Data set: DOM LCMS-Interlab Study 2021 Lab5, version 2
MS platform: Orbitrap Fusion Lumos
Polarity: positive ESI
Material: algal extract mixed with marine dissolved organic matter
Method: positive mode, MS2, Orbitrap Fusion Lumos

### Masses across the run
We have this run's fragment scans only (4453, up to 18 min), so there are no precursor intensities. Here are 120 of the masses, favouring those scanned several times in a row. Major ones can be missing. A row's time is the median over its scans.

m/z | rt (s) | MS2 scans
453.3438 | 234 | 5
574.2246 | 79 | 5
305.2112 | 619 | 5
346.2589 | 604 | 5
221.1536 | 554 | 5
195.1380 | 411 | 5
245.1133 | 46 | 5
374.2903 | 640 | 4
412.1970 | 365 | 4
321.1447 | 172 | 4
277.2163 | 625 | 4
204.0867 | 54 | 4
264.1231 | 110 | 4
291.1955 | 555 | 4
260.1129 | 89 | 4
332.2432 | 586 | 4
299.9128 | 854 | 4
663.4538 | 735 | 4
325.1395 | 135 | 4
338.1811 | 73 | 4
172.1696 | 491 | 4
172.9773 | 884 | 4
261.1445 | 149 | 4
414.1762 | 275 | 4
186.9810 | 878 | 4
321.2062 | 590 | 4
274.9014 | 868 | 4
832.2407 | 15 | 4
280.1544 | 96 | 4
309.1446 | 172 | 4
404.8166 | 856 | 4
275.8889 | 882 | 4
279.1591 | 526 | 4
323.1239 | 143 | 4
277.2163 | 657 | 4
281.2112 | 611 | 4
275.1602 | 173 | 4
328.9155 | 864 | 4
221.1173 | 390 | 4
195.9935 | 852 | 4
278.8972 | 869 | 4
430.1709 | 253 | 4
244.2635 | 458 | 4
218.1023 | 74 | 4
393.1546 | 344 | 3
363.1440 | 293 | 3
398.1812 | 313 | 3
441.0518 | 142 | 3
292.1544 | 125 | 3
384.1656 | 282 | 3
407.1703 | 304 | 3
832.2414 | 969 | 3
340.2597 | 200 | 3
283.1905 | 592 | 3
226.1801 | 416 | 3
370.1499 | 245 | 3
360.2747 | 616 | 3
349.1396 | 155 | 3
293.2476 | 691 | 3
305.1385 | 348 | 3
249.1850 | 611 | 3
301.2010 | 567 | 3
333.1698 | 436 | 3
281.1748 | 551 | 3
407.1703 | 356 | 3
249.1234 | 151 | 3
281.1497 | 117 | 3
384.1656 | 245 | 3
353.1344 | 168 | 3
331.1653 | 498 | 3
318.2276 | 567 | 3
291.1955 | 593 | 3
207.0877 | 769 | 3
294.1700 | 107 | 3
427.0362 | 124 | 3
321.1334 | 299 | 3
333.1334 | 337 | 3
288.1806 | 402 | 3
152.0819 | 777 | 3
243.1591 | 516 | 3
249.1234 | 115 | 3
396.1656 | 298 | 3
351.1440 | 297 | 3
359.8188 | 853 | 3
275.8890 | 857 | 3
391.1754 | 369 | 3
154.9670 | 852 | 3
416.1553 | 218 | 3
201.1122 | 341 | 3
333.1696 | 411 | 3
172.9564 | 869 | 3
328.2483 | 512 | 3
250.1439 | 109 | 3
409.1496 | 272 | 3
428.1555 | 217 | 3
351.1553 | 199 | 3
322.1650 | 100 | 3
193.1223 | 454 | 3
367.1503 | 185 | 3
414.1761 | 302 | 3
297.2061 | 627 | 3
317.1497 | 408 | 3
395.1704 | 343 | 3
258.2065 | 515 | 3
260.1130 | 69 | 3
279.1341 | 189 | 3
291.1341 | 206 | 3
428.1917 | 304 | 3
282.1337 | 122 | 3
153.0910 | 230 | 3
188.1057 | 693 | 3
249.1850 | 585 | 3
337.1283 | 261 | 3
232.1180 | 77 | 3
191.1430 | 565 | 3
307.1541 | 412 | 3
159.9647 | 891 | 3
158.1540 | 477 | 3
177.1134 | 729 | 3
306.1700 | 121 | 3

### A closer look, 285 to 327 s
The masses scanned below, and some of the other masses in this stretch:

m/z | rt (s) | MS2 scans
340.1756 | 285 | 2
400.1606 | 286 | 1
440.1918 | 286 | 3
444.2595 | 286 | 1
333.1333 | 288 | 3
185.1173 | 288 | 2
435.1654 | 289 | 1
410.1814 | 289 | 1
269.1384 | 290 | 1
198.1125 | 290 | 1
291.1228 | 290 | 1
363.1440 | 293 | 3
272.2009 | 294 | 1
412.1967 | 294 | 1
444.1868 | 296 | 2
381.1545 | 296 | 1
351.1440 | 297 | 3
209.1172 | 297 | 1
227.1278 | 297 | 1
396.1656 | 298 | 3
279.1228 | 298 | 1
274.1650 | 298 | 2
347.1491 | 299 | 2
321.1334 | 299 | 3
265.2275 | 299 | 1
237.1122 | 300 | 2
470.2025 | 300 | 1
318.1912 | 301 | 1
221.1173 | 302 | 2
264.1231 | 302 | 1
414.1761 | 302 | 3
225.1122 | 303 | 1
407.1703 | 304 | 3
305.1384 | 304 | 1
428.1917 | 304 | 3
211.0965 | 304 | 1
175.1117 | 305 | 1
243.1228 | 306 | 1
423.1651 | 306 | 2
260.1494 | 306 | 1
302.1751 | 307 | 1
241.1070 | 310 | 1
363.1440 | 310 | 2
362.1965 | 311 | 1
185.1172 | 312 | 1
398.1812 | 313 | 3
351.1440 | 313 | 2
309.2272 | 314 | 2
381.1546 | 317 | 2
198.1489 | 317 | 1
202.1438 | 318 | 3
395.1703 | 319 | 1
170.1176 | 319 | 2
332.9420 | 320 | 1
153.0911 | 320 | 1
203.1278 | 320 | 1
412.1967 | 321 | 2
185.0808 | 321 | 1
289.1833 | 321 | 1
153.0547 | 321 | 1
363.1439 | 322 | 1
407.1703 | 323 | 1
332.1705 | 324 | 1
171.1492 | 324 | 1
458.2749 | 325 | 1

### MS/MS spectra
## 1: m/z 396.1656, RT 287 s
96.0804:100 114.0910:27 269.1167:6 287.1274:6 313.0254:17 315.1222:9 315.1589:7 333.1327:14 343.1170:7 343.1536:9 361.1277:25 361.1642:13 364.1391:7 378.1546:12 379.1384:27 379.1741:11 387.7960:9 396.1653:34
Ion formula C19H26NO8+; adduct and structure open. Estimated probability 0.99.
Peaks:
96.0804 = C6H10N+
114.0910 = C6H12NO+
269.1167 = C17H17O3+
287.1274 = C17H19O4+ (loss of C2H7NO4)
315.1222 = C18H19O5+
333.1327 = C18H21O6+ (loss of CH5NO2)
343.1170 = C19H19O6+ (loss of 2 H2O + NH3)
361.1277 = C19H21O7+ (loss of H2O + NH3)
364.1391 = C18H22NO7+ (loss of CH4O)
378.1546 = C19H24NO7+ (loss of H2O)
379.1384 = C19H23O8+ (loss of NH3)
396.1653 = C19H26NO8+ precursor

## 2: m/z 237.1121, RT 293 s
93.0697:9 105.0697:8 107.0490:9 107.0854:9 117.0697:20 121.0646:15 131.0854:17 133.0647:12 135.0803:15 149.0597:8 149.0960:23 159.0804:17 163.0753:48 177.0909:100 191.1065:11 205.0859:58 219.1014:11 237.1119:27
Ion formula C13H17O4+; adduct and structure open. Estimated probability 1.00.
Peaks:
93.0697 = C7H9+ (loss of C6H8O4)
105.0697 = C8H9+ (loss of C5H8O4)
107.0490 = C7H7O+ (loss of C6H10O3)
107.0854 = C8H11+ (loss of C5H6O4)
117.0697 = C9H9+ (loss of C4H8O4)
121.0646 = C8H9O+ (loss of C5H8O3)
131.0854 = C10H11+ (loss of C3H6O4)
133.0647 = C9H9O+ (loss of C4H8O3)
135.0803 = C9H11O+ (loss of C4H6O3)
149.0597 = C9H9O2+ (loss of C4H8O2)
149.0960 = C10H13O+ (loss of C3H4O3)
159.0804 = C11H11O+ (loss of C2H6O3)
163.0753 = C10H11O2+ (loss of C3H6O2)
177.0909 = C11H13O2+ (loss of C2H4O2)
191.1065 = C12H15O2+ (loss of CH2O2)
205.0859 = C12H13O3+ (loss of CH4O)
219.1014 = C13H15O3+ (loss of H2O)
237.1119 = C13H17O4+ precursor

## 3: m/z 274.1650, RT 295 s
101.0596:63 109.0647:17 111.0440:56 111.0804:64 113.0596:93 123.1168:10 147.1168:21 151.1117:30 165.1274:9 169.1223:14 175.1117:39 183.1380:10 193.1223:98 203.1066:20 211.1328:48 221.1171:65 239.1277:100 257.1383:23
Ion formula C13H24NO5+; adduct and structure open. Estimated probability 1.00.
Peaks:
101.0596 = C5H9O2+ (loss of C8H15NO3)
109.0647 = C7H9O+ (loss of C6H15NO4)
111.0440 = C6H7O2+ (loss of C7H17NO3)
111.0804 = C7H11O+ (loss of C6H13NO4)
113.0596 = C6H9O2+ (loss of C7H15NO3)
123.1168 = C9H15+ (loss of C4H9NO5)
147.1168 = C11H15+
151.1117 = C10H15O+ (loss of C3H9NO4)
165.1274 = C11H17O+ (loss of C2H7NO4)
169.1223 = C10H17O2+ (loss of C3H7NO3)
175.1117 = C12H15O+
183.1380 = C11H19O2+ (loss of C2H5NO3)
193.1223 = C12H17O2+
203.1066 = C13H15O2+
211.1328 = C12H19O3+ (loss of CH5NO2)
221.1171 = C13H17O3+ (loss of 2 H2O + NH3)
239.1277 = C13H19O4+ (loss of H2O + NH3)
257.1383 = C13H21O5+ (loss of NH3)

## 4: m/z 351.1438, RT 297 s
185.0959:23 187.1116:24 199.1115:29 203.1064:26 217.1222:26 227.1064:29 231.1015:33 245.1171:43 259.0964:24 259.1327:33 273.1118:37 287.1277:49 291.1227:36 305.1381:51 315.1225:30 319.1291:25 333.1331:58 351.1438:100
Ion formula C18H23O7+; adduct and structure open. Estimated probability 1.00.
Peaks:
185.0959 = C13H13O+ (loss of C5H10O6)
187.1116 = C13H15O+ (loss of C5H8O6)
199.1115 = C14H15O+ (loss of C4H8O6)
203.1064 = C13H15O2+ (loss of C5H8O5)
217.1222 = C14H17O2+ (loss of C4H6O5)
227.1064 = C15H15O2+ (loss of C3H8O5)
231.1015 = C14H15O3+ (loss of C4H8O4)
245.1171 = C15H17O3+ (loss of C3H6O4)
259.0964 = C15H15O4+ (loss of C3H8O3)
259.1327 = C16H19O3+ (loss of C2H4O4)
273.1118 = C16H17O4+ (loss of C2H6O3)
287.1277 = C17H19O4+ (loss of CH2O2 + H2O)
291.1227 = C16H19O5+ (loss of C2H4O2)
305.1381 = C17H21O5+ (loss of CH2O2)
315.1225 = C18H19O5+ (loss of 2 H2O)
333.1331 = C18H21O6+ (loss of H2O)
351.1438 = C18H23O7+ precursor

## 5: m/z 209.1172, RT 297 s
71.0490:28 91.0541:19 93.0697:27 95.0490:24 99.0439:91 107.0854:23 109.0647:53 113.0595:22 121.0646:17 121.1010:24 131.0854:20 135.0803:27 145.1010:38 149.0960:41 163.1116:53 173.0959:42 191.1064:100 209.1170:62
Ion formula C12H17O3+; adduct and structure open. Estimated probability 1.00.
Peaks:
71.0490 = C4H7O+ (loss of C8H10O2)
91.0541 = C7H7+ (loss of C5H10O3)
93.0697 = C7H9+ (loss of C5H8O3)
95.0490 = C6H7O+ (loss of C6H10O2)
99.0439 = C5H7O2+ (loss of C7H10O)
107.0854 = C8H11+ (loss of C4H6O3)
109.0647 = C7H9O+ (loss of C5H8O2)
113.0595 = C6H9O2+ (loss of C6H8O)
121.0646 = C8H9O+ (loss of C4H8O2)
121.1010 = C9H13+ (loss of C3H4O3)
131.0854 = C10H11+ (loss of C2H6O3)
135.0803 = C9H11O+ (loss of C3H6O2)
145.1010 = C11H13+ (loss of CH2O2 + H2O)
149.0960 = C10H13O+ (loss of C2H4O2)
163.1116 = C11H15O+ (loss of CH2O2)
173.0959 = C12H13O+ (loss of 2 H2O)
191.1064 = C12H15O2+ (loss of H2O)
209.1170 = C12H17O3+ precursor

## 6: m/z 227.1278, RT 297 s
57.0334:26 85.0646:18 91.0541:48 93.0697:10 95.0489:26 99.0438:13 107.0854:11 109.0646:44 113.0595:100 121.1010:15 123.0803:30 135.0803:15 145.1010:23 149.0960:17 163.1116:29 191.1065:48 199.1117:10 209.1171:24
C12H19O4+; most likely C12H18O4 as [M+H]+. No structure assigned. Estimated probability 0.93.
Peaks:
57.0334 = C3H5O+ (loss of C9H14O3)
85.0646 = C5H9O+ (loss of C7H10O3)
91.0541 = C7H7+ (loss of C5H12O4)
93.0697 = C7H9+ (loss of C5H10O4)
95.0489 = C6H7O+ (loss of C6H12O3)
99.0438 = C5H7O2+ (loss of C7H12O2)
107.0854 = C8H11+ (loss of C4H8O4)
109.0646 = C7H9O+ (loss of C5H10O3)
113.0595 = C6H9O2+ (loss of C6H10O2)
121.1010 = C9H13+ (loss of C3H6O4)
123.0803 = C8H11O+ (loss of C4H8O3)
135.0803 = C9H11O+ (loss of C3H8O3)
145.1010 = C11H13+
149.0960 = C10H13O+ (loss of C2H6O3)
163.1116 = C11H15O+ (loss of CH2O2 + H2O)
191.1065 = C12H15O2+ (loss of 2 H2O)
209.1171 = C12H17O3+ (loss of H2O)

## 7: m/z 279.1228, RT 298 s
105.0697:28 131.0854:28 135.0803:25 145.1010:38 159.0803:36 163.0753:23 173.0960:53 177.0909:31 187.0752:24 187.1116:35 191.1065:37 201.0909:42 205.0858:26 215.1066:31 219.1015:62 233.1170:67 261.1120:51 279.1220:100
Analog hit: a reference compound | CC(C(=O)O)=C1CCC2(C)CCC(=O)C(C)C2C1=O | [M+H]+ | delta +13.9793 | +O -H2. 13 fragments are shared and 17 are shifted. That gives C15H18O5 ([M+H]+). The formula is firmer than the structure.
Peaks:
105.0697 = C8H9+ (loss of C7H10O5)
131.0854 = C10H11+ (loss of C5H8O5)
135.0803 = C9H11O+ (loss of C6H8O4)
145.1010 = C11H13+ (loss of C4H6O5)
159.0803 = C11H11O+ (loss of C4H8O4)
163.0753 = C10H11O2+ (loss of C5H8O3)
173.0960 = C12H13O+ (loss of C3H6O4)
177.0909 = C11H13O2+ (loss of C4H6O3)
187.0752 = C12H11O2+ (loss of C3H8O3)
187.1116 = C13H15O+ (loss of C2H4O4)
191.1065 = C12H15O2+ (loss of C3H4O3)
205.0858 = C12H13O3+ (loss of C3H6O2)
215.1066 = C14H15O2+ (loss of CH2O2 + H2O)
219.1015 = C13H15O3+ (loss of C2H4O2)
233.1170 = C14H17O3+ (loss of CH2O2)
261.1120 = C15H17O4+ (loss of H2O)
279.1220 = C15H19O5+ precursor

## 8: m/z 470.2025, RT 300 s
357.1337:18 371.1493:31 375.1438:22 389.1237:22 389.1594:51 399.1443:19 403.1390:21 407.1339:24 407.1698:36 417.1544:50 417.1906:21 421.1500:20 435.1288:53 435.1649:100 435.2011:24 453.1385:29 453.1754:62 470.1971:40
C22H32NO10+; most likely C22H28O10 as [M+NH4]+. No structure assigned. Estimated probability 0.97.
Peaks:
357.1337 = C20H21O6+
371.1493 = C21H23O6+
375.1438 = C20H23O7+
389.1594 = C21H25O7+
399.1443 = C22H23O7+
403.1390 = C21H23O8+
407.1339 = C20H23O9+
407.1698 = C21H27O8+ (loss of CH5NO2)
417.1544 = C22H25O8+ (loss of 2 H2O + NH3)
435.1649 = C22H27O9+ (loss of H2O + NH3)
453.1754 = C22H29O10+ (loss of NH3)
470.1971 = C22H32NO10+ precursor

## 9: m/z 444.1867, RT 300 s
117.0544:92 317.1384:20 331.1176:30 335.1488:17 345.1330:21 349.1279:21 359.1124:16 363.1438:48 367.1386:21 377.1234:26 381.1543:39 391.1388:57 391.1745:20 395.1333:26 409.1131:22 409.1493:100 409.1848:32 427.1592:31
C20H30NO10+; most likely C20H26O10 as [M+NH4]+. No structure assigned. Estimated probability 0.94.
Peaks:
117.0544 = C5H9O3+
317.1384 = C18H21O5+
331.1176 = C18H19O6+
335.1488 = C18H23O6+ (loss of C2H7NO4)
345.1330 = C19H21O6+
349.1279 = C18H21O7+
359.1124 = C19H19O7+
363.1438 = C19H23O7+
367.1386 = C18H23O8+ (loss of C2H7NO2)
377.1234 = C19H21O8+
381.1543 = C19H25O8+ (loss of CH5NO2)
391.1388 = C20H23O8+ (loss of 2 H2O + NH3)
395.1333 = C19H23O9+
409.1493 = C20H25O9+ (loss of H2O + NH3)
427.1592 = C20H27O10+ (loss of NH3)

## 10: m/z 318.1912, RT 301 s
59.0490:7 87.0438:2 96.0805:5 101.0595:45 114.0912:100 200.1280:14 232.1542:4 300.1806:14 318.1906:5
C15H28NO6+; most likely C15H27NO6 as [M+H]+. No structure assigned. Estimated probability 0.99. Likely class: Fatty Acyls.
Peaks:
59.0490 = C3H7O+
96.0805 = C6H10N+
101.0595 = C5H9O2+
114.0912 = C6H12NO+
200.1280 = C10H18NO3+ (loss of C5H10O3)
232.1542 = C11H22NO4+ (loss of C4H6O2)
300.1806 = C15H26NO5+ (loss of H2O)
318.1906 = C15H28NO6+ precursor

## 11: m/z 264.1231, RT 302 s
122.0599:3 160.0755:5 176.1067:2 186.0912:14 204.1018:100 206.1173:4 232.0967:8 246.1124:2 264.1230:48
Ion formula C14H18NO4+; adduct and structure open. Estimated probability 1.00.
Peaks:
160.0755 = C10H10NO+ (loss of C4H8O3)
186.0912 = C12H12NO+ (loss of C2H6O3)
204.1018 = C12H14NO2+ (loss of C2H4O2)
232.0967 = C13H14NO3+ (loss of CH4O)
264.1230 = C14H18NO4+ precursor

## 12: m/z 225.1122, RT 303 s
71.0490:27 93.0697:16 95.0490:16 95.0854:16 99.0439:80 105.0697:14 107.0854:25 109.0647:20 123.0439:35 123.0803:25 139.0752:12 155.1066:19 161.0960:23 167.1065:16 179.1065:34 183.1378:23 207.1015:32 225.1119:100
Ion formula C12H17O4+; adduct and structure open. Estimated probability 0.99.
Peaks:
71.0490 = C4H7O+ (loss of C8H10O3)
93.0697 = C7H9+ (loss of C5H8O4)
95.0490 = C6H7O+ (loss of C6H10O3)
95.0854 = C7H11+ (loss of C5H6O4)
99.0439 = C5H7O2+ (loss of C7H10O2)
105.0697 = C8H9+ (loss of C4H8O4)
107.0854 = C8H11+ (loss of C4H6O4)
109.0647 = C7H9O+ (loss of C5H8O3)
123.0439 = C7H7O2+ (loss of C5H10O2)
123.0803 = C8H11O+ (loss of C4H6O3)
139.0752 = C8H11O2+ (loss of C4H6O2)
155.1066 = C9H15O2+ (loss of C3H2O2)
161.0960 = C11H13O+ (loss of CH2O2 + H2O)
167.1065 = C10H15O2+ (loss of C2H2O2)
179.1065 = C11H15O2+ (loss of CH2O2)
207.1015 = C12H15O3+ (loss of H2O)
225.1119 = C12H17O4+ precursor

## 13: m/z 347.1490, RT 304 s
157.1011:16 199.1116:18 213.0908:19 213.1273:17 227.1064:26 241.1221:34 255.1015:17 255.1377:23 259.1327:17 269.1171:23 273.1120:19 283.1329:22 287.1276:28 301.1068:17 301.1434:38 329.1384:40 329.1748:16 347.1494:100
Ion formula C19H23O6+; adduct and structure open. Estimated probability 1.00.
Peaks:
157.1011 = C12H13+ (loss of C7H10O6)
199.1116 = C14H15O+ (loss of C5H8O5)
213.0908 = C14H13O2+ (loss of C5H10O4)
213.1273 = C15H17O+ (loss of C4H6O5)
227.1064 = C15H15O2+ (loss of C4H8O4)
241.1221 = C16H17O2+ (loss of C3H6O4)
255.1015 = C16H15O3+ (loss of C3H8O3)
255.1377 = C17H19O2+ (loss of C2H4O4)
259.1327 = C16H19O3+ (loss of C3H4O3)
269.1171 = C17H17O3+ (loss of C2H6O3)
273.1120 = C16H17O4+ (loss of C3H6O2)
283.1329 = C18H19O3+ (loss of CH2O2 + H2O)
287.1276 = C17H19O4+ (loss of C2H4O2)
301.1068 = C17H17O5+ (loss of C2H6O)
301.1434 = C18H21O4+ (loss of CH2O2)
329.1384 = C19H21O5+ (loss of H2O)
347.1494 = C19H23O6+ precursor

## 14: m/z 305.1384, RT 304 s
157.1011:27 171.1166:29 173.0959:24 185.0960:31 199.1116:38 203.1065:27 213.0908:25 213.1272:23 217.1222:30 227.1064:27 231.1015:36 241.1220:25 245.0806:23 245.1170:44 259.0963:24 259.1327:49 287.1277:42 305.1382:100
Ion formula C17H21O5+; adduct and structure open. Estimated probability 1.00.
Peaks:
157.1011 = C12H13+ (loss of C5H8O5)
171.1166 = C13H15+ (loss of C4H6O5)
173.0959 = C12H13O+ (loss of C5H8O4)
185.0960 = C13H13O+ (loss of C4H8O4)
199.1116 = C14H15O+ (loss of C3H6O4)
203.1065 = C13H15O2+ (loss of C4H6O3)
213.0908 = C14H13O2+ (loss of C3H8O3)
213.1272 = C15H17O+ (loss of C2H4O4)
217.1222 = C14H17O2+ (loss of C3H4O3)
227.1064 = C15H15O2+ (loss of C2H6O3)
231.1015 = C14H15O3+ (loss of C3H6O2)
241.1220 = C16H17O2+ (loss of CH2O2 + H2O)
245.0806 = C14H13O4+ (loss of C3H8O)
245.1170 = C15H17O3+ (loss of C2H4O2)
259.0963 = C15H15O4+ (loss of C2H6O)
259.1327 = C16H19O3+ (loss of CH2O2)
287.1277 = C17H19O4+ (loss of H2O)
305.1382 = C17H21O5+ precursor

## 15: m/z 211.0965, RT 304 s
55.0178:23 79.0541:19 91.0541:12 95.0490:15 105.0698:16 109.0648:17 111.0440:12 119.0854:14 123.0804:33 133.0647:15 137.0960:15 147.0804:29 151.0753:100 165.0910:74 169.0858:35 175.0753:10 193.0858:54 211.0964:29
Ion formula C11H15O4+; adduct and structure open. Estimated probability 1.00.
Peaks:
55.0178 = C3H3O+ (loss of C8H12O3)
79.0541 = C6H7+ (loss of C5H8O4)
91.0541 = C7H7+ (loss of C4H8O4)
95.0490 = C6H7O+ (loss of C5H8O3)
105.0698 = C8H9+ (loss of C3H6O4)
109.0648 = C7H9O+ (loss of C4H6O3)
111.0440 = C6H7O2+ (loss of C5H8O2)
119.0854 = C9H11+ (loss of C2H4O4)
123.0804 = C8H11O+ (loss of C3H4O3)
133.0647 = C9H9O+ (loss of C2H6O3)
137.0960 = C9H13O+ (loss of C2H2O3)
147.0804 = C10H11O+ (loss of CH2O2 + H2O)
151.0753 = C9H11O2+ (loss of C2H4O2)
165.0910 = C10H13O2+ (loss of CH2O2)
169.0858 = C9H13O3+ (loss of C2H2O)
175.0753 = C11H11O2+ (loss of 2 H2O)
193.0858 = C11H13O3+ (loss of H2O)
211.0964 = C11H15O4+ precursor

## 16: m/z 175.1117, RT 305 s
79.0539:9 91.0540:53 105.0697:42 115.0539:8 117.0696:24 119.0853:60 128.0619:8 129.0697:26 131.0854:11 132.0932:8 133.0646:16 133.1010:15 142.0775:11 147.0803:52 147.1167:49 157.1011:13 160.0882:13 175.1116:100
Ion formula C12H15O+; adduct and structure open. Estimated probability 1.00.
Peaks:
79.0539 = C6H7+ (loss of C6H8O)
91.0540 = C7H7+ (loss of C5H8O)
105.0697 = C8H9+ (loss of C4H6O)
115.0539 = C9H7+ (loss of C3H8O)
117.0696 = C9H9+ (loss of C3H6O)
119.0853 = C9H11+ (loss of C3H4O)
128.0619 = C10H8+•
129.0697 = C10H9+ (loss of C2H6O)
131.0854 = C10H11+ (loss of C2H4O)
132.0932 = C10H12+•
133.0646 = C9H9O+ (loss of C3H6)
133.1010 = C10H13+ (loss of C2H2O)
142.0775 = C11H10+•
147.0803 = C10H11O+ (loss of C2H4)
147.1167 = C11H15+ (loss of CO)
157.1011 = C12H13+ (loss of H2O)
160.0882 = C11H12O+•
175.1116 = C12H15O+ precursor

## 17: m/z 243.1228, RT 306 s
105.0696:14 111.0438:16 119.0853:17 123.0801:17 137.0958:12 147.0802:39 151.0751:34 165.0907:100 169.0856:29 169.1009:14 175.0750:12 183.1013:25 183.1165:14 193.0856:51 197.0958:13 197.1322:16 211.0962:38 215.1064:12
C12H19O5+; most likely C12H18O5 as [M+H]+. No structure assigned. Estimated probability 0.94.
Peaks:
105.0696 = C8H9+ (loss of C4H10O5)
111.0438 = C6H7O2+ (loss of C6H12O3)
119.0853 = C9H11+ (loss of C3H8O5)
123.0801 = C8H11O+ (loss of C4H8O4)
137.0958 = C9H13O+ (loss of C3H6O4)
147.0802 = C10H11O+
151.0751 = C9H11O2+ (loss of C3H8O3)
165.0907 = C10H13O2+ (loss of C2H6O3)
169.0856 = C9H13O3+ (loss of C3H6O2)
175.0750 = C11H11O2+
183.1013 = C10H15O3+ (loss of C2H4O2)
193.0856 = C11H13O3+
211.0962 = C11H15O4+ (loss of CH4O)

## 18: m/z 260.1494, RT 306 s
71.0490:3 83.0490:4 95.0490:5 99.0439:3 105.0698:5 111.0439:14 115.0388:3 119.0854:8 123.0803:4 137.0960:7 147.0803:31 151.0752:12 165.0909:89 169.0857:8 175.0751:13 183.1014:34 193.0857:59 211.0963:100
Elutes with scan 17, and together they fit one molecule, C12H18O5, as [M+H]+ there and [M+NH4]+ here. That would make the ion C12H22NO5+.
Peaks:
95.0490 = C6H7O+ (loss of C6H15NO4)
105.0698 = C8H9+
111.0439 = C6H7O2+ (loss of C6H15NO3)
119.0854 = C9H11+
137.0960 = C9H13O+ (loss of C3H9NO4)
147.0803 = C10H11O+
151.0752 = C9H11O2+
165.0909 = C10H13O2+
169.0857 = C9H13O3+ (loss of C3H9NO2)
175.0751 = C11H11O2+
183.1014 = C10H15O3+ (loss of C2H7NO2)
193.0857 = C11H13O3+
211.0963 = C11H15O4+

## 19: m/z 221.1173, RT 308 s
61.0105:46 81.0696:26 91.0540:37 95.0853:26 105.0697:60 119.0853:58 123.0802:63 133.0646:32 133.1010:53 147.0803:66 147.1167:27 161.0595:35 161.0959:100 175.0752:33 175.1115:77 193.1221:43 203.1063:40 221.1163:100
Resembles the [M+H-2H2O]+ spectrum of artemisinin (CC1CCC2C(C)C(=O)OC3OC4(C)CCC1C32OO4, m/z 247.1329); the precursor differs by -C2H2. 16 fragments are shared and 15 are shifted. Ion formula C13H17O3+. Treat the relationship as a lead only.
Peaks:
81.0696 = C6H9+ (loss of C7H8O3)
91.0540 = C7H7+ (loss of C6H10O3)
95.0853 = C7H11+ (loss of C6H6O3)
105.0697 = C8H9+ (loss of C5H8O3)
119.0853 = C9H11+ (loss of C4H6O3)
123.0802 = C8H11O+ (loss of C5H6O2)
133.0646 = C9H9O+ (loss of C4H8O2)
133.1010 = C10H13+ (loss of C3H4O3)
147.0803 = C10H11O+ (loss of C3H6O2)
147.1167 = C11H15+ (loss of C2H2O3)
161.0959 = C11H13O+ (loss of C2H4O2)
175.1115 = C12H15O+ (loss of CH2O2)
193.1221 = C12H17O2+ (loss of CO)
203.1063 = C13H15O2+ (loss of H2O)
221.1163 = C13H17O3+ precursor

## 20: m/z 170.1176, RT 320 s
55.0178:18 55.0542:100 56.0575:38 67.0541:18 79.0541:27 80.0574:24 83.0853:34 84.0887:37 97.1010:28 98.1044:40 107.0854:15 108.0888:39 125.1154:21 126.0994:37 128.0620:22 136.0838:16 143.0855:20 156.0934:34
Ion formula C9H16NO2+; adduct and structure open. May be an in-source fragment. Much of the strong signal is not assigned to this ion.

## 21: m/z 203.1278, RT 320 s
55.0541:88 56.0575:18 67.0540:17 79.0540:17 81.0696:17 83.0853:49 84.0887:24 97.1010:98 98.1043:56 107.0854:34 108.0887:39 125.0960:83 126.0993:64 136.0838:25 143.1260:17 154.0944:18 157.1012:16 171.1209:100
Ion formula C10H19O4+; adduct and structure open. Estimated probability 0.94.
Peaks:
55.0541 = C4H7+ (loss of C6H12O4)
67.0540 = C5H7+ (loss of C5H12O4)
79.0540 = C6H7+
81.0696 = C6H9+ (loss of C4H10O4)
83.0853 = C6H11+ (loss of C4H8O4)
97.1010 = C7H13+ (loss of C3H6O4)
107.0854 = C8H11+
125.0960 = C8H13O+ (loss of C2H6O3)

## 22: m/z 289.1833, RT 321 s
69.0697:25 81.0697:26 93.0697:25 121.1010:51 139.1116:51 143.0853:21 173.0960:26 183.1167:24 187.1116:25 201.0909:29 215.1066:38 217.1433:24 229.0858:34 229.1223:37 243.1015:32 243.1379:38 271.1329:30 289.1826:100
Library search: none. No formula scored well. Small ions: 139.1116 C9H15O+, 81.0697 C6H9+, 69.0697 C5H9+.

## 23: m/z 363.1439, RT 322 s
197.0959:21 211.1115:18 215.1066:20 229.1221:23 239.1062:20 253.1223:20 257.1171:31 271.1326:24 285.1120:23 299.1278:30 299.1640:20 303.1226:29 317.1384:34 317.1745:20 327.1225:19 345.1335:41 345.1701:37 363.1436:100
C19H23O7+; most likely C19H22O7 as [M+H]+. No structure assigned. Estimated probability 0.86.
Peaks:
197.0959 = C14H13O+ (loss of C5H10O6)
211.1115 = C15H15O+ (loss of C4H8O6)
215.1066 = C14H15O2+ (loss of C5H8O5)
229.1221 = C15H17O2+ (loss of C4H6O5)
239.1062 = C16H15O2+ (loss of C3H8O5)
253.1223 = C17H17O2+ (loss of C2H6O5)
257.1171 = C16H17O3+ (loss of C3H6O4)
271.1326 = C17H19O3+ (loss of C2H4O4)
285.1120 = C17H17O4+ (loss of C2H6O3)
299.1278 = C18H19O4+ (loss of CH2O2 + H2O)
303.1226 = C17H19O5+ (loss of C2H4O2)
317.1384 = C18H21O5+ (loss of CH2O2)
327.1225 = C19H19O5+ (loss of 2 H2O)
345.1335 = C19H21O6+ (loss of H2O)
363.1436 = C19H23O7+ precursor

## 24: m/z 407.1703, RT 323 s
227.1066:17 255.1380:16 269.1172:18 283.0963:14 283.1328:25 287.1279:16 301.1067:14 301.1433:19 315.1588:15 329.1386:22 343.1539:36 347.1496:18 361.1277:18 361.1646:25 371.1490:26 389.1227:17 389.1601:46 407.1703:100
C21H27O8+; most likely C21H26O8 as [M+H]+. No structure assigned. Estimated probability 0.83.
Peaks:
227.1066 = C15H15O2+ (loss of C6H12O6)
255.1380 = C17H19O2+ (loss of C4H8O6)
269.1172 = C17H17O3+ (loss of C4H10O5)
283.1328 = C18H19O3+ (loss of C3H8O5)
287.1279 = C17H19O4+ (loss of C4H8O4)
301.1067 = C17H17O5+ (loss of C4H10O3)
301.1433 = C18H21O4+ (loss of C3H6O4)
315.1588 = C19H23O4+ (loss of C2H4O4)
329.1386 = C19H21O5+ (loss of C2H6O3)
343.1539 = C20H23O5+ (loss of CH2O2 + H2O)
361.1277 = C19H21O7+ (loss of C2H6O)
361.1646 = C20H25O6+ (loss of CH2O2)
371.1490 = C21H23O6+ (loss of 2 H2O)
407.1703 = C21H27O8+ precursor

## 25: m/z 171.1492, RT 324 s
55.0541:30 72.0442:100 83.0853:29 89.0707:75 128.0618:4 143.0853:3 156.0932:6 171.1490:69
C9H19N2O+; most likely C9H18N2O as [M+H]+. No structure assigned. Estimated probability 0.89.
Chance of each structure for C9H18N2O [M+H]+:
3-Cyclohexyl-1,1-dimethylurea, CN(C)C(=O)NC1CCCCC1 0.28
not listed 0.72
Peaks:
55.0541 = C4H7+ (loss of C5H12N2O)
72.0442 = C3H6NO+ (loss of C6H13N)
83.0853 = C6H11+ (loss of C3H8N2O)
89.0707 = C3H9N2O+ (loss of C6H10)
171.1490 = C9H19N2O+ precursor

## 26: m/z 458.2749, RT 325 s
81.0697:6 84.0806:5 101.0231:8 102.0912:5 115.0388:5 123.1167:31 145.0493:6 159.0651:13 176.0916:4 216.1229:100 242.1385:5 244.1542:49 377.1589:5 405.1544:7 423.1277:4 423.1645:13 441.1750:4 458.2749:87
[M+H]+ of C23H39NO8; best candidate, uncertain: CCCOC(=O)CCC(=O)OC1CC(C)(C)N(CCOC(=O)CCC(=O)OC)C(C)(C)C1. Estimated probability 0.62. Likely class: Carboxylic acids and derivatives.
Chance of each structure for C23H39NO8 [M+H]+:
CCCOC(=O)CCC(=O)OC1CC(C)(C)N(CCOC(=O)CCC(=O)OC)C(C)(C)C1 0.62
not listed 0.38
Peaks:
81.0697 = C6H9+
84.0806 = C5H10N+
101.0231 = C4H5O3+
102.0912 = C5H12NO+
115.0388 = C5H7O3+
123.1167 = C9H15+
145.0493 = C6H9O4+
159.0651 = C7H11O4+
176.0916 = C7H14NO4+
216.1229 = C10H18NO4+
242.1385 = C12H20NO4+
244.1542 = C12H22NO4+
458.2749 = C23H40NO8+ precursor

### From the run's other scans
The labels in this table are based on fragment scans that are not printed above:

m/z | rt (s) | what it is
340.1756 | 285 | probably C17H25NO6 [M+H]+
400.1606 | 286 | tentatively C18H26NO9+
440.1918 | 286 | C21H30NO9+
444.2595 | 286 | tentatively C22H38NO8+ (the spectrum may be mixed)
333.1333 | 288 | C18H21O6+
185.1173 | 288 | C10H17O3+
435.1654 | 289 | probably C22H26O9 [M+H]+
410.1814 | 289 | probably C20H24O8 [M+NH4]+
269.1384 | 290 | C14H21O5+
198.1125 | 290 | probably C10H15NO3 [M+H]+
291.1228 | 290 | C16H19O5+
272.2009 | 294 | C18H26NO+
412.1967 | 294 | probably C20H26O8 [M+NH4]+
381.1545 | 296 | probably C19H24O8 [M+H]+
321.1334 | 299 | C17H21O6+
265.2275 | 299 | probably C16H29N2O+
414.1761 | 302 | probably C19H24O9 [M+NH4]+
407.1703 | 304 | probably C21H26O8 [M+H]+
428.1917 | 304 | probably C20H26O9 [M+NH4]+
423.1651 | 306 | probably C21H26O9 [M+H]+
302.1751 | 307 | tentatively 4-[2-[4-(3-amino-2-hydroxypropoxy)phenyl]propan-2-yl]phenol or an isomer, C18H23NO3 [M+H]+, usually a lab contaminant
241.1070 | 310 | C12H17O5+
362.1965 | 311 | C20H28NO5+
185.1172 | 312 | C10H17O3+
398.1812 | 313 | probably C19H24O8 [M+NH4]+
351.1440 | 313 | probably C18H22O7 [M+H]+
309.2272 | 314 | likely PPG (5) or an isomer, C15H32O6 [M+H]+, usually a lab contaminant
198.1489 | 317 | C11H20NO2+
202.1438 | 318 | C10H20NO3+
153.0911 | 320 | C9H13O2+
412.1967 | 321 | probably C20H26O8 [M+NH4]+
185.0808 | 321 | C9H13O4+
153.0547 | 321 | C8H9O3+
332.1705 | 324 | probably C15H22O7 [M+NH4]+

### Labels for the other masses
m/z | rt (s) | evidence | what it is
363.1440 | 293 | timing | probably [M+H-H2O]+ of the molecule that gives 381.1545 (C19H24O8)
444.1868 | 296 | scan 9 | probably C20H26O10 [M+NH4]+
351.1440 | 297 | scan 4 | C18H23O7+
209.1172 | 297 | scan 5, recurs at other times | C12H17O3+ (perhaps background, or a peak's tail)
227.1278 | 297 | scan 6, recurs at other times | probably C12H18O4 [M+H]+ (perhaps background, or a peak's tail)
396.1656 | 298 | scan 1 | C19H26NO8+
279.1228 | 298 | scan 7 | probably C15H18O5 [M+H]+
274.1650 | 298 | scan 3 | C13H24NO5+
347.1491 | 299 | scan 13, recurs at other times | C19H23O6+ (perhaps background, or a peak's tail)
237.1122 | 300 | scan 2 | C13H17O4+
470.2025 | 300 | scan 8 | probably C22H28O10 [M+NH4]+
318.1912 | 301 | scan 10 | probably C15H27NO6 [M+H]+
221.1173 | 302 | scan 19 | C13H17O3+
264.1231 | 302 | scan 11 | C14H18NO4+
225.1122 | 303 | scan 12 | C12H17O4+
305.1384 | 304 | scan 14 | C17H21O5+
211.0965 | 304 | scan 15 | C11H15O4+
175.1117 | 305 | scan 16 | C12H15O+
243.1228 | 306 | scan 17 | probably C12H18O5 [M+H]+
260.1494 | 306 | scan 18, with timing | probably [M+NH4]+ of the molecule that gives 243.1228 (C12H18O5)
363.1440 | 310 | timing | probably [M+H-H2O]+ of the molecule that gives 398.1812 (C19H24O8)
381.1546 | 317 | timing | probably [M+H]+ of the molecule that gives 398.1812 (C19H24O8)
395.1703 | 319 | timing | probably [M+H]+ of the molecule that gives 412.1967 (C20H26O8)
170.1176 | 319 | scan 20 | probably C9H16NO2+ (the spectrum may be mixed)
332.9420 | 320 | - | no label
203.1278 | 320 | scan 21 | C10H19O4+
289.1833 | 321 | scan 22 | no label
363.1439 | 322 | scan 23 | probably C19H22O7 [M+H]+
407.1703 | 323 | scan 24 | probably C21H26O8 [M+H]+
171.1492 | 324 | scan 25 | probably C9H18N2O [M+H]+
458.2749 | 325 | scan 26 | tentatively CCCOC(=O)CCC(=O)OC1CC(C)(C)N(CCOC(=O)CCC(=O)OC)C(C)(C)C1, C23H39NO8 [M+H]+, usually a lab contaminant

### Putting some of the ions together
- At 296 s, 2 masses probably come from one molecule, C19H24O8: 381.1545 [M+H]+ and 363.1440 [M+H-H2O]+.
- At 306 s, 2 masses probably come from one molecule, C12H18O5: 243.1228 [M+H]+ and 260.1494 [M+NH4]+.
- At 313 s, 3 masses probably come from one molecule, C19H24O8: 398.1812 [M+NH4]+, 381.1546 [M+H]+ and 363.1440 [M+H-H2O]+.
- At 321 s, 2 masses probably come from one molecule, C20H26O8: 412.1967 [M+NH4]+ and 395.1703 [M+H]+.